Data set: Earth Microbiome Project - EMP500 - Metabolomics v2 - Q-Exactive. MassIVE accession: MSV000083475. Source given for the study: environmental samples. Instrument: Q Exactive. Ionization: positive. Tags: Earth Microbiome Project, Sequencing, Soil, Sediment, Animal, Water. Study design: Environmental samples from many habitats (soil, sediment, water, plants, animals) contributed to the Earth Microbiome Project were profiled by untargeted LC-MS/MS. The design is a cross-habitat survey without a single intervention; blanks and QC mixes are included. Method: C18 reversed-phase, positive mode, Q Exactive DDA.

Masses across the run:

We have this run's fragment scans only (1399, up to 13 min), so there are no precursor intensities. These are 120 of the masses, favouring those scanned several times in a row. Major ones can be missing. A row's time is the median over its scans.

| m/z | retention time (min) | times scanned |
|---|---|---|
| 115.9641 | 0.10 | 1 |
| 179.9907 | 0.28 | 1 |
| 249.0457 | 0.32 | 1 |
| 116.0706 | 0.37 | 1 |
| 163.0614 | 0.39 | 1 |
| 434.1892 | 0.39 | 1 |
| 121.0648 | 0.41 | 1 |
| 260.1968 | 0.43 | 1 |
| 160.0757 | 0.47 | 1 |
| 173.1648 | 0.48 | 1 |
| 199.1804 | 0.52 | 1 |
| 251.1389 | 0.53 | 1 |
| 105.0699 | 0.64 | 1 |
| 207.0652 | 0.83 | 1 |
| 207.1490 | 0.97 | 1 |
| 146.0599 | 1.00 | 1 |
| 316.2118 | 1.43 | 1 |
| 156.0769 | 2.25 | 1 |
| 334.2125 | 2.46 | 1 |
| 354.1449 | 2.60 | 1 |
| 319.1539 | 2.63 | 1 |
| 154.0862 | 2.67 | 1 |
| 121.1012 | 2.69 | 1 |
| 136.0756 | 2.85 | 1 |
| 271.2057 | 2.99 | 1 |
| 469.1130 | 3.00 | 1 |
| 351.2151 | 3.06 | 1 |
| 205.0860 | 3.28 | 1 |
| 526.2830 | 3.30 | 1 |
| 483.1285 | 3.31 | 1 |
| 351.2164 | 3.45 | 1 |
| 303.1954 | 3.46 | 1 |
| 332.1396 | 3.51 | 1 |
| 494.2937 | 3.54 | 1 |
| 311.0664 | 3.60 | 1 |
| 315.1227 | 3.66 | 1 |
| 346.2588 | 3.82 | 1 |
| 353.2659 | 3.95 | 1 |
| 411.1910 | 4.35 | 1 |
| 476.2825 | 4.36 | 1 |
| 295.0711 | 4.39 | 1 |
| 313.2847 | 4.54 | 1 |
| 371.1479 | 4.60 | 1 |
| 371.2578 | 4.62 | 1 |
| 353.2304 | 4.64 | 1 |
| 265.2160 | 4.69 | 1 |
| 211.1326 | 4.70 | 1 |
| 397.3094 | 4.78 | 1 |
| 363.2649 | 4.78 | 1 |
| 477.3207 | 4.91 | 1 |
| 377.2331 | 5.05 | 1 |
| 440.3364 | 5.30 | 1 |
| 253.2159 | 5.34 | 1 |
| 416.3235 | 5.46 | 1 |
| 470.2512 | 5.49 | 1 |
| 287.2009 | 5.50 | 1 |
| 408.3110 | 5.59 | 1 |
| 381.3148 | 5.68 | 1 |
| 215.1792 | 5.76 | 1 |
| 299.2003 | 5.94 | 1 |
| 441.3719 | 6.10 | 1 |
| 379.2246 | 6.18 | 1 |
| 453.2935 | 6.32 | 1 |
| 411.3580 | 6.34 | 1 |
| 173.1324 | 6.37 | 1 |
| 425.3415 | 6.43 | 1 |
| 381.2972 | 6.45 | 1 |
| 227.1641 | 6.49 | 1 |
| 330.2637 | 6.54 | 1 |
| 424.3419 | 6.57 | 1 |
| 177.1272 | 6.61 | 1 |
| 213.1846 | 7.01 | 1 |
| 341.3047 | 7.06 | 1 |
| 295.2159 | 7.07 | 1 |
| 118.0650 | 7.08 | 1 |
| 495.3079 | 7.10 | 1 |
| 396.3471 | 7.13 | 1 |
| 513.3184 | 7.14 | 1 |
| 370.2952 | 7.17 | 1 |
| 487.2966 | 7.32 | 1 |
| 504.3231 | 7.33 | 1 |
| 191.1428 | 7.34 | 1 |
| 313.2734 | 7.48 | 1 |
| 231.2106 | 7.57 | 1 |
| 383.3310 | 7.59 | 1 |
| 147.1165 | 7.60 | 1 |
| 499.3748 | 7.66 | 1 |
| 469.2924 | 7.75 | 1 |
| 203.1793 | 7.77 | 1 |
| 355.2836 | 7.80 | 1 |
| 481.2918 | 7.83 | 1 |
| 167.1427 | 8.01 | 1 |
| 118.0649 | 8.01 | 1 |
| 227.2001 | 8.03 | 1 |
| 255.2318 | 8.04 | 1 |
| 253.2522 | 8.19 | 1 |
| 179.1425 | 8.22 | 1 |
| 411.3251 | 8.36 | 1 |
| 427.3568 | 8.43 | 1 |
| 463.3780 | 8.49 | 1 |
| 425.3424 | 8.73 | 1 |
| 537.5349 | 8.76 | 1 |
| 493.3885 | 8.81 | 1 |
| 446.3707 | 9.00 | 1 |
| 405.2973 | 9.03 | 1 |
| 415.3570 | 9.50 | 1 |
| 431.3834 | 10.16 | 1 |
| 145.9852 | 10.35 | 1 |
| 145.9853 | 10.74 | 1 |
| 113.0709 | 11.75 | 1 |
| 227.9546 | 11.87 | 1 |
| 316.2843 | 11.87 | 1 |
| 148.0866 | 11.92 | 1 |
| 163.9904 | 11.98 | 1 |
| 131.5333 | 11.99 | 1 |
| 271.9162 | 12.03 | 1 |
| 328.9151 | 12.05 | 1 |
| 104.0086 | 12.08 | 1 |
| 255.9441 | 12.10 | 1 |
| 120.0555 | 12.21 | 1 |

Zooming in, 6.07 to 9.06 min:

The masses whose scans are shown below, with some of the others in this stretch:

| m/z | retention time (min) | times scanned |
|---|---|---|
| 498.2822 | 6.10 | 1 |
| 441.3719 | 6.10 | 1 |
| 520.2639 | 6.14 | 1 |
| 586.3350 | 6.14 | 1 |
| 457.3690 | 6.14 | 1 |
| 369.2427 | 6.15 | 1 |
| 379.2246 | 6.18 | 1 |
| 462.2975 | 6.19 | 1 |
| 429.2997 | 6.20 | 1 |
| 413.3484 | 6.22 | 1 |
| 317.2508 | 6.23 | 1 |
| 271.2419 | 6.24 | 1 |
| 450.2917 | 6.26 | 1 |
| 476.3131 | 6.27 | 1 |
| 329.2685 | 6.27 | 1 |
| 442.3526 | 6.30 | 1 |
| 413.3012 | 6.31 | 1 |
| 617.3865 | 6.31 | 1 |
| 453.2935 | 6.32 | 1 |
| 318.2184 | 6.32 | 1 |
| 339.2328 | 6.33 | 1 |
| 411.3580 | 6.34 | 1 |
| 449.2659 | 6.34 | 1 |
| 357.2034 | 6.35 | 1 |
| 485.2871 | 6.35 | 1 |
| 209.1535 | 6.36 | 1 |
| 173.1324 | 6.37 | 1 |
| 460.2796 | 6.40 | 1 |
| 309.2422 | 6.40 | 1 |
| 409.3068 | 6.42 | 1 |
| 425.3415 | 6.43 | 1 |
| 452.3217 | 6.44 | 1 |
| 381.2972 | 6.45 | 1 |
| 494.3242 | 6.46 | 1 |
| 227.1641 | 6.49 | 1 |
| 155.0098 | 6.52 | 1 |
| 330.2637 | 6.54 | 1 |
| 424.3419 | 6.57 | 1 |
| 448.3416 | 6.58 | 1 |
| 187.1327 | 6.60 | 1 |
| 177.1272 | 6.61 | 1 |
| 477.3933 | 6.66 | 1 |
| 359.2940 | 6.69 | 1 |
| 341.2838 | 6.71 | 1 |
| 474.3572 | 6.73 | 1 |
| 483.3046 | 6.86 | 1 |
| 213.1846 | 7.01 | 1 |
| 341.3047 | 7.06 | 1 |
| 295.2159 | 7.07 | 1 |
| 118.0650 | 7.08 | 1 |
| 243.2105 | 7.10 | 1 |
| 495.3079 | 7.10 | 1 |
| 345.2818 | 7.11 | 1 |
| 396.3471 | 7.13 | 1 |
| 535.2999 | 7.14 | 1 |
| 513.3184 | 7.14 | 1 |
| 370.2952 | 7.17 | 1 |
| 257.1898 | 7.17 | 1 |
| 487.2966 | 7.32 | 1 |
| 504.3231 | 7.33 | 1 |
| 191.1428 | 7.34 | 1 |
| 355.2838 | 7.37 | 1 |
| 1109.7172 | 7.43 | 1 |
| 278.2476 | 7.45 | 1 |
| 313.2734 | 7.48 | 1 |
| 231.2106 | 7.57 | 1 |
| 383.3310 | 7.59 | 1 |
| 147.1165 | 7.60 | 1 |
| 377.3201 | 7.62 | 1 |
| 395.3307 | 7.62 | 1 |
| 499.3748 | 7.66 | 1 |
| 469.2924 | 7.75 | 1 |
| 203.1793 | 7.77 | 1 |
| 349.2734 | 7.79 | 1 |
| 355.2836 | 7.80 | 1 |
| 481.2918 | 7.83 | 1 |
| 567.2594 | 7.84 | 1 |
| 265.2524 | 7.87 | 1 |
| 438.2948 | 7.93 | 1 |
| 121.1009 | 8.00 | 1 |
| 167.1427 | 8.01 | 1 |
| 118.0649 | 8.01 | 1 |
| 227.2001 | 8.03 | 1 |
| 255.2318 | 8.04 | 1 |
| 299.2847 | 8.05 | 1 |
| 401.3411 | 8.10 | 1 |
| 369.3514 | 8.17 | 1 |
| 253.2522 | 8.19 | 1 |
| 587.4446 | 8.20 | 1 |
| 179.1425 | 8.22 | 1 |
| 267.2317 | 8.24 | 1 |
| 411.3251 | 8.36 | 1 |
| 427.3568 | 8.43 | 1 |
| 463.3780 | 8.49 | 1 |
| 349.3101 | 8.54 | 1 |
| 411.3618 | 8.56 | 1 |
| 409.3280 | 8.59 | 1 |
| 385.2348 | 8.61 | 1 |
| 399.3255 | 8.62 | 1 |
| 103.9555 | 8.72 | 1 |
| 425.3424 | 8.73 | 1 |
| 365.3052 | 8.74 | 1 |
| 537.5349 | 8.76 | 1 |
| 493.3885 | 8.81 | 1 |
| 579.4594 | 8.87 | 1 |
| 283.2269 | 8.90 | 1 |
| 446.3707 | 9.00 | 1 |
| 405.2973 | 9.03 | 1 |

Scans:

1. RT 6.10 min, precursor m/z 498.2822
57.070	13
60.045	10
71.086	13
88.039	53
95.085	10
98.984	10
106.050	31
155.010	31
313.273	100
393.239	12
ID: Tentatively the lipid LPS 16:0 (C22H44NO9P, [M+H]+).
Annotated peaks: 393.239 = C19H38O6P+; 313.273 = C19H37O3+; 155.010 = C3H8O5P+; 106.050 = C3H8NO3+; 98.984 = H4O4P+; 95.085 = C7H11+; 88.039 = C3H6NO2+; 71.086 = C5H11+; 60.045 = C2H6NO+; 57.070 = C4H9+

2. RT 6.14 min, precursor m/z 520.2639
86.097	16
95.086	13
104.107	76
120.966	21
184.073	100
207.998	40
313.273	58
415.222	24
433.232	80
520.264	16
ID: Comes out with scan 1, and the two masses fit one molecule, C22H44NO9P, as [M+H]+ there and [M+Na]+ here. That would make the ion C22H44NNaO9P+.
Annotated peaks: 520.264 = precursor; 433.232 = C19H39NaO7P+; 415.222 = C19H37NaO6P+; 313.273 = C19H37O3+; 207.998 = C3H8NNaO6P+; 104.107 = C5H14NO+; 95.086 = C7H11+; 86.097 = C5H12N+

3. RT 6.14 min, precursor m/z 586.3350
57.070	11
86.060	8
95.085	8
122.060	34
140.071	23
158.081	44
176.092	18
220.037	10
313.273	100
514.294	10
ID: Ion C26H53NO11P+, likely [M+H]+ of C26H52NO11P; structure open.
Annotated peaks: 514.294 = C26H45NO7P+; 313.273 = C19H37O3+; 220.037 = C7H11NO5P+; 176.092 = C7H14NO4+; 158.081 = C7H12NO3+; 140.071 = C7H10NO2+; 122.060 = C7H8NO+; 95.085 = C7H11+; 86.060 = C4H8NO+; 57.070 = C4H9+

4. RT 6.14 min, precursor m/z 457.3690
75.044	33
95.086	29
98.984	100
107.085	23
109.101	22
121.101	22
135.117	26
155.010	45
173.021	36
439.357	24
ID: Ion formula C30H49O3+; adduct and structure open.
Annotated peaks: 439.357 = C30H47O2+; 109.101 = C8H13+; 107.085 = C8H11+; 95.086 = C7H11+; 75.044 = C3H7O2+
Possible structures for C30H48O3 [M+H]+ (probability): 0.09 Katonic acid, CC1(C(=O)O)CCC2(C)CCC3(C)C(=CCC4C5(C)CCC(O)C(C)(C)C5CCC43C)C2C1; 0.05 Glycyrrhetol, CC1(CO)CCC2(C)CCC3(C)C(=CC(=O)C4C5(C)CCC(O)C(C)(C)C5CCC43C)C2C1; 0.86 something else

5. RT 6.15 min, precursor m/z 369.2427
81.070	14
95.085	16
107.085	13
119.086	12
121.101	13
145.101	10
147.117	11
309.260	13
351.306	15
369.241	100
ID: Ion formula probably C24H33O3+.
Annotated peaks: 369.241 = precursor; 147.117 = C11H15+; 145.101 = C11H13+; 119.086 = C9H11+; 107.085 = C8H11+; 95.085 = C7H11+; 81.070 = C6H9+

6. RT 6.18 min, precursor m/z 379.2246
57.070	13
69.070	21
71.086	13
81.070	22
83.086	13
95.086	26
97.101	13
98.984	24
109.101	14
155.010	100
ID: Ion formula probably C23H32NaO3+. Another ion of the same compound would help confirm this.
Annotated peaks: 109.101 = C8H13+; 97.101 = C7H13+; 95.086 = C7H11+; 83.086 = C6H11+; 81.070 = C6H9+; 71.086 = C5H11+; 69.070 = C5H9+; 57.070 = C4H9+

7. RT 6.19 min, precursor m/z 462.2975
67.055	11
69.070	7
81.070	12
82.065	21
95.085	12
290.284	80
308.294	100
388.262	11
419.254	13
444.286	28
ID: Likely the lipid LPE O-18:3 (C23H44NO6P, [M+H]+).
Annotated peaks: 444.286 = C23H43NO5P+; 388.262 = C20H39NO4P+; 308.294 = C20H38NO+; 290.284 = C20H36N+; 95.085 = C7H11+; 82.065 = C5H8N+; 81.070 = C6H9+; 69.070 = C5H9+; 67.055 = C5H7+

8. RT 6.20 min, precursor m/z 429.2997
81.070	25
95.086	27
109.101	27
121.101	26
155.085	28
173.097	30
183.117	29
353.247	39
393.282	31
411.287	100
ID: Ion formula C27H41O4+; adduct and structure open. Class: Steroids and steroid derivatives.
Annotated peaks: 353.247 = C24H33O2+; 183.117 = C14H15+; 173.097 = C12H13O+; 155.085 = C12H11+; 109.101 = C8H13+; 95.086 = C7H11+; 81.070 = C6H9+

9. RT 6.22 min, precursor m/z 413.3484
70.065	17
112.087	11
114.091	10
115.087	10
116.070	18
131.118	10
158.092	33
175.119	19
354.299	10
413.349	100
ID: Likely C16:0 N-Acyl Arginine, CCCCCCCCCCCCCCCC(=O)NC(CCCN=C(N)N)C(=O)O or a close isomer (C22H44N4O3, [M+H]+). Class: Carboxylic acids and derivatives.
Annotated peaks: 413.349 = precursor; 175.119 = C6H15N4O2+; 158.092 = C6H12N3O2+; 131.118 = C6H15N2O+; 116.070 = C5H10NO2+; 115.087 = C5H11N2O+; 114.091 = C6H12NO+; 112.087 = C5H10N3+; 70.065 = C4H8N+

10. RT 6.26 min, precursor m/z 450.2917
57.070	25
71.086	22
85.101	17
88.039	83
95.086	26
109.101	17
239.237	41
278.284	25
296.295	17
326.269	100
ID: By mass alone: 109.101 C8H13+, 95.086 C7H11+, 88.039 C3H6NO2+, 85.101 C6H13+, 71.086 C5H11+, 57.070 C4H9+. Formula: undetermined. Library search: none.

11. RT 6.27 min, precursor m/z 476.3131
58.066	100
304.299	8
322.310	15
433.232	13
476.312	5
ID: Ion formula probably C24H47NO6P+. Another ion of the same compound would help confirm this.
Annotated peaks: 476.312 = precursor; 322.310 = C21H40NO+; 304.299 = C21H38N+; 58.066 = C3H8N+

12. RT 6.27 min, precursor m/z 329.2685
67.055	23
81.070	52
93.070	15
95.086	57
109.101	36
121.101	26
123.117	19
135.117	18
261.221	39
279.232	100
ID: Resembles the [M+H]+ spectrum of 8-hydroxy-8-(3-octyloxiran-2-yl)octanoic acid (CCCCCCCCC1OC1C(O)CCCCCCC(=O)O, m/z 315.2530); the precursor differs by +CH2. 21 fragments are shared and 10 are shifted. Formula C19H36O4, [M+H]+. The link is tentative.
Annotated peaks: 279.232 = C18H31O2+; 261.221 = C18H29O+; 123.117 = C9H15+; 109.101 = C8H13+; 95.086 = C7H11+; 93.070 = C7H9+; 81.070 = C6H9+

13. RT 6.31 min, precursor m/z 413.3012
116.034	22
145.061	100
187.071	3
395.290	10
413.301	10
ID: Ion C22H41N2O5+, likely [M+H]+ of C22H40N2O5; structure open. Class: Carboxylic acids and derivatives. This scan alone may not settle the call.
Annotated peaks: 413.301 = precursor; 395.290 = C22H39N2O4+; 145.061 = C5H9N2O3+; 116.034 = C4H6NO3+

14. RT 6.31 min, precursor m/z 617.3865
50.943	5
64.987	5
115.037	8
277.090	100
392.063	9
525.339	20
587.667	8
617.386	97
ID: Ion formula probably C30H58NaO11+.
Annotated peaks: 617.386 = precursor; 525.339 = C27H50NaO8+; 277.090 = C9H18NaO8+; 115.037 = C3H8NaO3+

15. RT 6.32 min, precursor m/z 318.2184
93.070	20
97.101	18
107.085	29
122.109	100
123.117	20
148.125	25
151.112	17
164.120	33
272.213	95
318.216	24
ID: Neutral losses: CH2O2 to 272.213. By mass alone: 151.112 C10H15O+, 123.117 C9H15+, 107.085 C8H11+, 97.101 C7H13+, 93.070 C7H9+. Formula: undetermined. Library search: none.

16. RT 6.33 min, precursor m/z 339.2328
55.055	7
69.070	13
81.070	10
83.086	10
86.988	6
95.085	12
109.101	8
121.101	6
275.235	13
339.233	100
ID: Ion formula probably C23H31O2+. This scan alone may not settle the call.
Annotated peaks: 339.233 = precursor; 109.101 = C8H13+; 95.085 = C7H11+; 83.086 = C6H11+; 81.070 = C6H9+; 69.070 = C5H9+; 55.055 = C4H7+
Possible structures for C23H30O2 [M+H]+ (probability): 0.16 CC(=O)C1C(C)CC2C3C=C(C)C4=CC(=O)C=CC4(C)C3CCC21C; 0.03 CC1=CC2C(CCC3(C)C2CCC(=O)C3(C)C)C2(C)C=CC(=O)C=C12; 0.81 something else

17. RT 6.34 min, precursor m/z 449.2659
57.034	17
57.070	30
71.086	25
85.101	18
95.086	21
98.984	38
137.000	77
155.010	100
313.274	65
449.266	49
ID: By mass alone: 95.086 C7H11+, 85.101 C6H13+, 71.086 C5H11+. Ranked ion formulas (unconfirmed): C22H42O7P+ 0.26. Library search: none.

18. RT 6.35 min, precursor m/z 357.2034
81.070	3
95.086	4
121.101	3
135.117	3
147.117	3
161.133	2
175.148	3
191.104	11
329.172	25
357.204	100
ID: Ion formula C20H30NaO4+; adduct and structure open. Another ion of the same compound would help confirm this.
Annotated peaks: 357.204 = precursor; 329.172 = C18H26NaO4+; 191.104 = C10H16NaO2+; 175.148 = C13H19+; 161.133 = C12H17+; 147.117 = C11H15+; 95.086 = C7H11+; 81.070 = C6H9+

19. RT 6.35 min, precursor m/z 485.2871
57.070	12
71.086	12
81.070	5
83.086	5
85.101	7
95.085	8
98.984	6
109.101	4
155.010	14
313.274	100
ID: C22H45O9P, [M+H]+: LPG 16:0 or an isomer (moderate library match). The spectrum gives chain length, not branching or attachment site.
Annotated peaks: 313.274 = C19H37O3+; 155.010 = C3H8O5P+; 109.101 = C8H13+

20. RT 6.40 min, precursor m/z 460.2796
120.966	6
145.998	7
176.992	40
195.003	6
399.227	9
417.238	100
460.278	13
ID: Tentatively the lipid LPE O-16:1 (C21H44NO6P, [M+Na]+).
Annotated peaks: 460.278 = precursor; 417.238 = C19H39NaO6P+; 399.227 = C19H37NaO5P+; 195.003 = C3H9NaO6P+; 176.992 = C3H7NaO5P+; 145.998 = C2H6NNaO3P+

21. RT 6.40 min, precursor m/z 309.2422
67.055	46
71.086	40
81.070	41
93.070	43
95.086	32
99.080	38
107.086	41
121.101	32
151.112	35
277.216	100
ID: Tentatively the lipid FA 18:3;O methyl ester (C19H32O3, [M+H]+).
Annotated peaks: 277.216 = C18H29O2+; 151.112 = C10H15O+; 107.086 = C8H11+; 99.080 = C6H11O+; 95.086 = C7H11+; 93.070 = C7H9+; 81.070 = C6H9+; 71.086 = C5H11+; 67.055 = C5H7+

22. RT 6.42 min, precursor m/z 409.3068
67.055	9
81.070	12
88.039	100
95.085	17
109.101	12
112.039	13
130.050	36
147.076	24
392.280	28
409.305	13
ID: Likely the lipid FA 19:2 amide of asparagine (C23H40N2O4, [M+H]+).
Annotated peaks: 409.305 = precursor; 392.280 = C23H38NO4+; 147.076 = C5H11N2O3+; 130.050 = C5H8NO3+; 112.039 = C5H6NO2+; 109.101 = C8H13+; 95.085 = C7H11+; 88.039 = C3H6NO2+; 81.070 = C6H9+; 67.055 = C5H7+

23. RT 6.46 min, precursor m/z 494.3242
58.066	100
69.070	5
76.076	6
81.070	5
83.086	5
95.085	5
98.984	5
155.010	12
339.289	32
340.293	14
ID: Ion C24H49NO7P+, likely [M+H]+ of C24H48NO7P; structure open. Class: Glycerophospholipids.
Annotated peaks: 339.289 = C21H39O3+; 155.010 = C3H8O5P+; 98.984 = H4O4P+; 95.085 = C7H11+; 83.086 = C6H11+; 81.070 = C6H9+; 76.076 = C3H10NO+; 69.070 = C5H9+; 58.066 = C3H8N+
Possible structures for C24H48NO7P [M+H]+ (probability): 0.21 CCCCCCCCC=CCCCCCCCC(=O)OCC(O)COP(=O)(O)OCCNC (in silico); 0.79 something else

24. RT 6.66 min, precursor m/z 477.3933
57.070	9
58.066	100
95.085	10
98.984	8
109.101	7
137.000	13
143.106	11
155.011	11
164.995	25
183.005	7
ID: Ion formula probably C30H53O4+. Much of the strong signal is not assigned to this ion.

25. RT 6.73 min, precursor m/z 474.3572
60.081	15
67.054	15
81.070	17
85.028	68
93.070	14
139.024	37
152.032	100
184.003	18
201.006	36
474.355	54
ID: Ion formula C29H48NO4+; adduct and structure open.

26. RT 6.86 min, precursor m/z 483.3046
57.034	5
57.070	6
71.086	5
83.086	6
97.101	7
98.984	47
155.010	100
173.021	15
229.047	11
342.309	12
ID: By mass alone: 97.101 C7H13+, 83.086 C6H11+, 71.086 C5H11+, 57.070 C4H9+. Formula: undetermined. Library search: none.

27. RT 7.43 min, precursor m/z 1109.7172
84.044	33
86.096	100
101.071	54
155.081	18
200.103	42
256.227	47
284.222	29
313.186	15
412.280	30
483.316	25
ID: By mass alone: 155.081 C7H11N2O2+, 101.071 C4H9N2O+, 86.096 C5H12N+, 84.044 C4H6NO+. Formula: undetermined. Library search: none.

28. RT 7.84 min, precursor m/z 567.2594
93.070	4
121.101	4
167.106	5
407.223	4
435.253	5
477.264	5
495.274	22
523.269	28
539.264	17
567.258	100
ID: Ion C33H35N4O5+, likely [M+H]+ of C33H34N4O5; structure open. This scan alone may not settle the call.
Annotated peaks: 567.258 = precursor; 539.264 = C32H35N4O4+; 523.269 = C32H35N4O3+; 495.274 = C31H35N4O2+; 477.264 = C31H33N4O+; 407.223 = C27H27N4+; 167.106 = C10H15O2+; 93.070 = C7H9+
Possible structures for C33H34N4O5 [M+H]+ (probability): 0.10 C=Cc1c2[nH]c(c1C)C=C1NC(=C3c4[nH]c(c(C)c4C(=O)C3C(=O)O)C=c3[nH]c(c(C)c3C)=C2)C(CCC(=O)O)C1C; 0.09 C=Cc1c2[nH]c(c1C)C=C1NC(=C3c4[nH]c(c(C)c4C(=O)C3C(=O)O)C=c3cc(C)c([nH]3)=C2)C(CCC(=O)OC)C1C; 0.07 C=Cc1c(C)c2[nH]c1=Cc1[nH]c(c(CC)c1C)CC1=C(C)c3c(O)oc(=O)c(c3=N1)=C1N=C(C=2)C(C)C1CCC(=O)O; 0.06 C=Cc1c2[nH]c(c1C)C=c1[nH]c(c(C)c1C=O)=Cc1[nH]c(c(CCC(=O)O)c1C)C=c1[nH]c(c(C)c1CCC(=O)O)=C2; 0.68 something else

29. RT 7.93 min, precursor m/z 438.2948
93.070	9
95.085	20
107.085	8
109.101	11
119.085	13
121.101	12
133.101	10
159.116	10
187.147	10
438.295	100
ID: By mass alone: 159.116 C12H15+, 119.085 C9H11+, 109.101 C8H13+, 107.085 C8H11+, 95.085 C7H11+, 93.070 C7H9+. Formula: undetermined. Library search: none.

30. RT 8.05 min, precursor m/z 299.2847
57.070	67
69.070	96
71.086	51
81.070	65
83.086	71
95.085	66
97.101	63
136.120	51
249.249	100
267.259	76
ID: Neutral losses: CH4O to 267.259. By mass alone: 97.101 C7H13+, 95.085 C7H11+, 83.086 C6H11+, 81.070 C6H9+, 71.086 C5H11+, 69.070 C5H9+, 57.070 C4H9+. Formula: undetermined. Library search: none.

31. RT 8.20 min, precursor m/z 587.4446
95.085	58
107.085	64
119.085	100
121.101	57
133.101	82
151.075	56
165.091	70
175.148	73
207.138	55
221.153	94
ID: Ion formula probably C40H59O3+. Another ion of the same compound would help confirm this.
Annotated peaks: 221.153 = C14H21O2+; 207.138 = C13H19O2+; 175.148 = C13H19+; 165.091 = C10H13O2+; 151.075 = C9H11O2+; 119.085 = C9H11+; 107.085 = C8H11+; 95.085 = C7H11+

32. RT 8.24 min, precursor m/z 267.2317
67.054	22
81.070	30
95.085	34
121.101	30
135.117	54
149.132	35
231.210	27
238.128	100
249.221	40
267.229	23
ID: Ion formula C17H31O2+; adduct and structure open.
Annotated peaks: 267.229 = precursor; 249.221 = C17H29O+; 231.210 = C17H27+; 149.132 = C11H17+; 95.085 = C7H11+; 81.070 = C6H9+; 67.054 = C5H7+

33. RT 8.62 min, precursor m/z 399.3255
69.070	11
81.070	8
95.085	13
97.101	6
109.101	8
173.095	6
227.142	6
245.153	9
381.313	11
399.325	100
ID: Ion formula C27H43O2+; adduct and structure open. Class: Steroids and steroid derivatives.
Annotated peaks: 399.325 = precursor; 245.153 = C16H21O2+; 227.142 = C16H19O+; 173.095 = C12H13O+; 109.101 = C8H13+; 97.101 = C7H13+; 95.085 = C7H11+; 81.070 = C6H9+; 69.070 = C5H9+
Possible structures for C27H42O2 [M+H]+ (probability): 0.07 CC(C)CCCC(C)C1CCC2C3C(C=O)=C4CC(=O)CCC4(C)C3CCC12C; 0.04 CC(C)CCCC(C)C1CCC2C3C=CC4=CC(O)C5OC5C4(C)C3CCC12C; 0.89 something else

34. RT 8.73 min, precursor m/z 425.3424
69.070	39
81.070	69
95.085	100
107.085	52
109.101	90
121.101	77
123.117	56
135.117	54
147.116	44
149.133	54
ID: Ion formula C29H45O2+; adduct and structure open. Class: Prenol lipids.
Annotated peaks: 149.133 = C11H17+; 147.116 = C11H15+; 123.117 = C9H15+; 109.101 = C8H13+; 107.085 = C8H11+; 95.085 = C7H11+; 81.070 = C6H9+; 69.070 = C5H9+

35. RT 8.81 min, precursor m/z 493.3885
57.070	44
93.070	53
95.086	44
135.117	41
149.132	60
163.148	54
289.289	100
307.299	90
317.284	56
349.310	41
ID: Ion formula probably C30H53O5+.
Annotated peaks: 349.310 = C23H41O2+; 317.284 = C22H37O+; 307.299 = C21H39O+; 289.289 = C21H37+; 163.148 = C12H19+; 149.132 = C11H17+; 95.086 = C7H11+; 93.070 = C7H9+; 57.070 = C4H9+

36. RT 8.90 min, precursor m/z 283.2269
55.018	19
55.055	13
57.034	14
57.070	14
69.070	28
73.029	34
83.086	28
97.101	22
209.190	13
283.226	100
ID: Tentatively the lipid MG 14:1 (C17H32O4, [M+H-H2O]+).
Annotated peaks: 283.226 = precursor; 209.190 = C14H25O+; 97.101 = C7H13+; 83.086 = C6H11+; 73.029 = C3H5O2+; 69.070 = C5H9+; 57.070 = C4H9+; 57.034 = C3H5O+; 55.055 = C4H7+; 55.018 = C3H3O+

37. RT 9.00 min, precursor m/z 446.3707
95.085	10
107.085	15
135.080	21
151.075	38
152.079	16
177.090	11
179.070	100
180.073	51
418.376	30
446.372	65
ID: Ion formula C29H49O3+; adduct and structure open. The selected precursor is its M+1 isotope peak.

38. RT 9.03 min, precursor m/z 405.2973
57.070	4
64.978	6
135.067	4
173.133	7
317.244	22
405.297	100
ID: Ion C23H42NaO4+, likely [M+Na]+ of C23H42O4; structure open. Another ion of the same compound would help confirm this.
Annotated peaks: 405.297 = precursor; 317.244 = C19H34NaO2+; 173.133 = C13H17+; 57.070 = C4H9+

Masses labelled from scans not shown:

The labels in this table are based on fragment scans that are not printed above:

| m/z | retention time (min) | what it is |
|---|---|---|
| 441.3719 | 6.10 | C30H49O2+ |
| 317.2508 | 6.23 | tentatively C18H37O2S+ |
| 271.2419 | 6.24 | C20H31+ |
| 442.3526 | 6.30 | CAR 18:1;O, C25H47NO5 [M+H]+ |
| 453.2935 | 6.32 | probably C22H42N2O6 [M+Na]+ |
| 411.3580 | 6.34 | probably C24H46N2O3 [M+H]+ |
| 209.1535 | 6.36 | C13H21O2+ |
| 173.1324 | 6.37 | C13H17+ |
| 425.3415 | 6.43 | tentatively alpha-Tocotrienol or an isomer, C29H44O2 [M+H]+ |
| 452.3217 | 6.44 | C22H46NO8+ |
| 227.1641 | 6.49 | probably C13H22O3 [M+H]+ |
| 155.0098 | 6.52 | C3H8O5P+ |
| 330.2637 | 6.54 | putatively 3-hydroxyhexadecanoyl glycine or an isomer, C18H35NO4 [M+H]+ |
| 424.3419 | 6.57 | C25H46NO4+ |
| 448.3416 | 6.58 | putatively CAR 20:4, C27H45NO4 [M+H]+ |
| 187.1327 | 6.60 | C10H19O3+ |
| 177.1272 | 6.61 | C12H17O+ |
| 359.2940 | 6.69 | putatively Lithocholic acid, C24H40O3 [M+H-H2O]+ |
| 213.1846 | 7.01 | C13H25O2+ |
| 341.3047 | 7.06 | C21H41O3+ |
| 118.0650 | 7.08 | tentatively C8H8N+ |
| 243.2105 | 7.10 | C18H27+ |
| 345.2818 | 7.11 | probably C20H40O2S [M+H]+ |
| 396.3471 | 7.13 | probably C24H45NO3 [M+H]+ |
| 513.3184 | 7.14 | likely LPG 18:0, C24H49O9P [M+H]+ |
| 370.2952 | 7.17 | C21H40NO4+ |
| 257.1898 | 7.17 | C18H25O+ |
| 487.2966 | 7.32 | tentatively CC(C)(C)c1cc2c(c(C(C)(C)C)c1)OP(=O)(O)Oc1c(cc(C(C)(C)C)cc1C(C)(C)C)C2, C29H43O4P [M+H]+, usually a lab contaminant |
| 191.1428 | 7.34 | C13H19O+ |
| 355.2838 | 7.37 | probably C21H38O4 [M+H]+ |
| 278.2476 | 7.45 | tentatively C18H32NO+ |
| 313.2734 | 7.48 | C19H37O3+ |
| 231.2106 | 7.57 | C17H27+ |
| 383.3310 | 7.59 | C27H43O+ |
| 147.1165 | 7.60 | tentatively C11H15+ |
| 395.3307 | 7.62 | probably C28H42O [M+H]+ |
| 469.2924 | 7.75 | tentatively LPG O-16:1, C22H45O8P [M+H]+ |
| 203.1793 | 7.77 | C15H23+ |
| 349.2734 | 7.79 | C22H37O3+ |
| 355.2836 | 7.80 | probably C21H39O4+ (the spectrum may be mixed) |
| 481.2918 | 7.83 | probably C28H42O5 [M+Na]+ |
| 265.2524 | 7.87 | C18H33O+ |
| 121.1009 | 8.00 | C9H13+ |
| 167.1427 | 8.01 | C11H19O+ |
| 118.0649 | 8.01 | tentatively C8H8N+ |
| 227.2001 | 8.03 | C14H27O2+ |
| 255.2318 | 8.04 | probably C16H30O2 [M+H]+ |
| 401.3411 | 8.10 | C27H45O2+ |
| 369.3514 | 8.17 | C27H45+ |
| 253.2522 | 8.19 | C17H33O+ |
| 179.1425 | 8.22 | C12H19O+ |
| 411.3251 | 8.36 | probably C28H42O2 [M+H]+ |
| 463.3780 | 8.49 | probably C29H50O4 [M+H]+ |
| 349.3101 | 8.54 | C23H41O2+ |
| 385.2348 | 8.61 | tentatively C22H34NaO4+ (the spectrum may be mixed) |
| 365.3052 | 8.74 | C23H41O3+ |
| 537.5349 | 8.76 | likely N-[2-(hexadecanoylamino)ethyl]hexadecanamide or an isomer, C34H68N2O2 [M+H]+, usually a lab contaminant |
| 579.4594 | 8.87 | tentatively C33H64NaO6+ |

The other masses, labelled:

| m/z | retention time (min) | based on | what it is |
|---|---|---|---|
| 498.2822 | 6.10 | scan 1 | tentatively LPS 16:0, C22H44NO9P [M+H]+ |
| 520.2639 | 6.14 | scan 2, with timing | probably [M+Na]+ of the molecule that gives 498.2822 (tentatively LPS 16:0) |
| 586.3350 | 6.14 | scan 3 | probably C26H52NO11P [M+H]+ |
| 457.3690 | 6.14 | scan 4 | C30H49O3+ |
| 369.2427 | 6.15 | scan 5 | tentatively C24H33O3+ |
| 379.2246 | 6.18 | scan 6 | tentatively C23H32NaO3+ |
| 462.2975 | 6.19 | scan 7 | likely LPE O-18:3, C23H44NO6P [M+H]+ |
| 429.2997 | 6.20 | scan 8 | C27H41O4+ |
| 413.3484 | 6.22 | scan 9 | likely C16:0 N-Acyl Arginine or an isomer, C22H44N4O3 [M+H]+ |
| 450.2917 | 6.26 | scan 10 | unlabelled |
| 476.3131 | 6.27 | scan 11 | tentatively C24H47NO6P+ |
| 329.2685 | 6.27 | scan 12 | probably C19H36O4 [M+H]+ |
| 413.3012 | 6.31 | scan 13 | probably C22H40N2O5 [M+H]+ |
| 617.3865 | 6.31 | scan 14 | tentatively C30H58NaO11+ |
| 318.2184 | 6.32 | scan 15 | unlabelled |
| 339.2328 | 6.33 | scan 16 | tentatively C23H31O2+ |
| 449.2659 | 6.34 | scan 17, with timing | probably [M+H-2H2O]+ of the molecule that gives 485.2871 (tentatively LPG 16:0 or an isomer) |
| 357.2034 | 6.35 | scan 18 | probably C20H30NaO4+ |
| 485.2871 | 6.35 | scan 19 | tentatively LPG 16:0 or an isomer, C22H45O9P [M+H]+ |
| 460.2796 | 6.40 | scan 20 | tentatively LPE O-16:1, C21H44NO6P [M+Na]+ |
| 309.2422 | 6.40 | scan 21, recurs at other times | tentatively FA 18:3;O methyl ester, C19H32O3 [M+H]+ (perhaps background, or a peak's tail) |
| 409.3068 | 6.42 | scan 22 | likely FA 19:2 amide of asparagine, C23H40N2O4 [M+H]+ |
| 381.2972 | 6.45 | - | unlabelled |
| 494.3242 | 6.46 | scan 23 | probably C24H48NO7P [M+H]+ |
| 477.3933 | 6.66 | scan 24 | tentatively C30H53O4+ (the spectrum may be mixed) |
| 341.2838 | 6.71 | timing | probably [M+H-2H2O]+ of the molecule that gives 359.2940 (putatively Lithocholic acid) |
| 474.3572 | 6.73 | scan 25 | probably C29H48NO4+ |
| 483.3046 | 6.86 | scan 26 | unlabelled |
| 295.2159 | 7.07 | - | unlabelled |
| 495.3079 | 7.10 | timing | probably [M+H-H2O]+ of the molecule that gives 513.3184 (likely LPG 18:0) |
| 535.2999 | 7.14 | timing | probably [M+Na]+ of the molecule that gives 513.3184 (likely LPG 18:0) |
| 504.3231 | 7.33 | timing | probably [M+NH4]+ of the molecule that gives 487.2966 (C29H43O4P), usually a lab contaminant |
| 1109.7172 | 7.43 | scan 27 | unlabelled |
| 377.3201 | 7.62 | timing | probably [M+H-H2O]+ of the molecule that gives 395.3307 (C28H42O) |
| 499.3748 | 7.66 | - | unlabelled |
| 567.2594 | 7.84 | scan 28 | probably C33H34N4O5 [M+H]+ |
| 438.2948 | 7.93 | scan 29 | unlabelled |
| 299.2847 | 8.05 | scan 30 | unlabelled |
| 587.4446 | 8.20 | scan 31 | tentatively C40H59O3+ |
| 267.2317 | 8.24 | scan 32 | C17H31O2+ |
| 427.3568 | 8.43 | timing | probably [M+H-2H2O]+ of the molecule that gives 463.3780 (C29H50O4) |
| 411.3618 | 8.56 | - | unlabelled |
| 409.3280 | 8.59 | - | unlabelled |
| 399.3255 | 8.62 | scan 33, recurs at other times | C27H43O2+ (perhaps background, or a peak's tail) |
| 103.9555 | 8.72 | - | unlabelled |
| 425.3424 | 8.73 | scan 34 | C29H45O2+ |
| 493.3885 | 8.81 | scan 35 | tentatively C30H53O5+ |
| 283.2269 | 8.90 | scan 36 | tentatively MG 14:1, C17H32O4 [M+H-H2O]+ |
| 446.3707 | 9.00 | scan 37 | perhaps an isotope peak of C29H49O3+ |
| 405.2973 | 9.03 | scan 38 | probably C23H42O4 [M+Na]+ |

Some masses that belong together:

- At 6.10 min, 2 masses probably come from one molecule, tentatively LPS 16:0 (C22H44NO9P): 498.2822 [M+H]+ and 520.2639 [M+Na]+.
- At 6.35 min, 2 masses probably come from one molecule, tentatively LPG 16:0 or an isomer (C22H45O9P): 485.2871 [M+H]+ and 449.2659 [M+H-2H2O]+.
- At 6.69 min, 2 masses probably come from one molecule, putatively Lithocholic acid (C24H40O3): 359.2940 [M+H-H2O]+ and 341.2838 [M+H-2H2O]+.
- At 7.14 min, 3 masses probably come from one molecule, likely LPG 18:0 (C24H49O9P): 513.3184 [M+H]+, 535.2999 [M+Na]+ and 495.3079 [M+H-H2O]+.
- At 7.32 min, 2 masses probably come from one molecule, tentatively CC(C)(C)c1cc2c(c(C(C)(C)C)c1)OP(=O)(O)Oc1c(cc(C(C)(C)C)cc1C(C)(C)C)C2 (C29H43O4P), usually a lab contaminant: 487.2966 [M+H]+ and 504.3231 [M+NH4]+.
- At 7.62 min, 2 masses probably come from one molecule, C28H42O: 395.3307 [M+H]+ and 377.3201 [M+H-H2O]+.
- At 8.49 min, 2 masses probably come from one molecule, C29H50O4: 463.3780 [M+H]+ and 427.3568 [M+H-2H2O]+.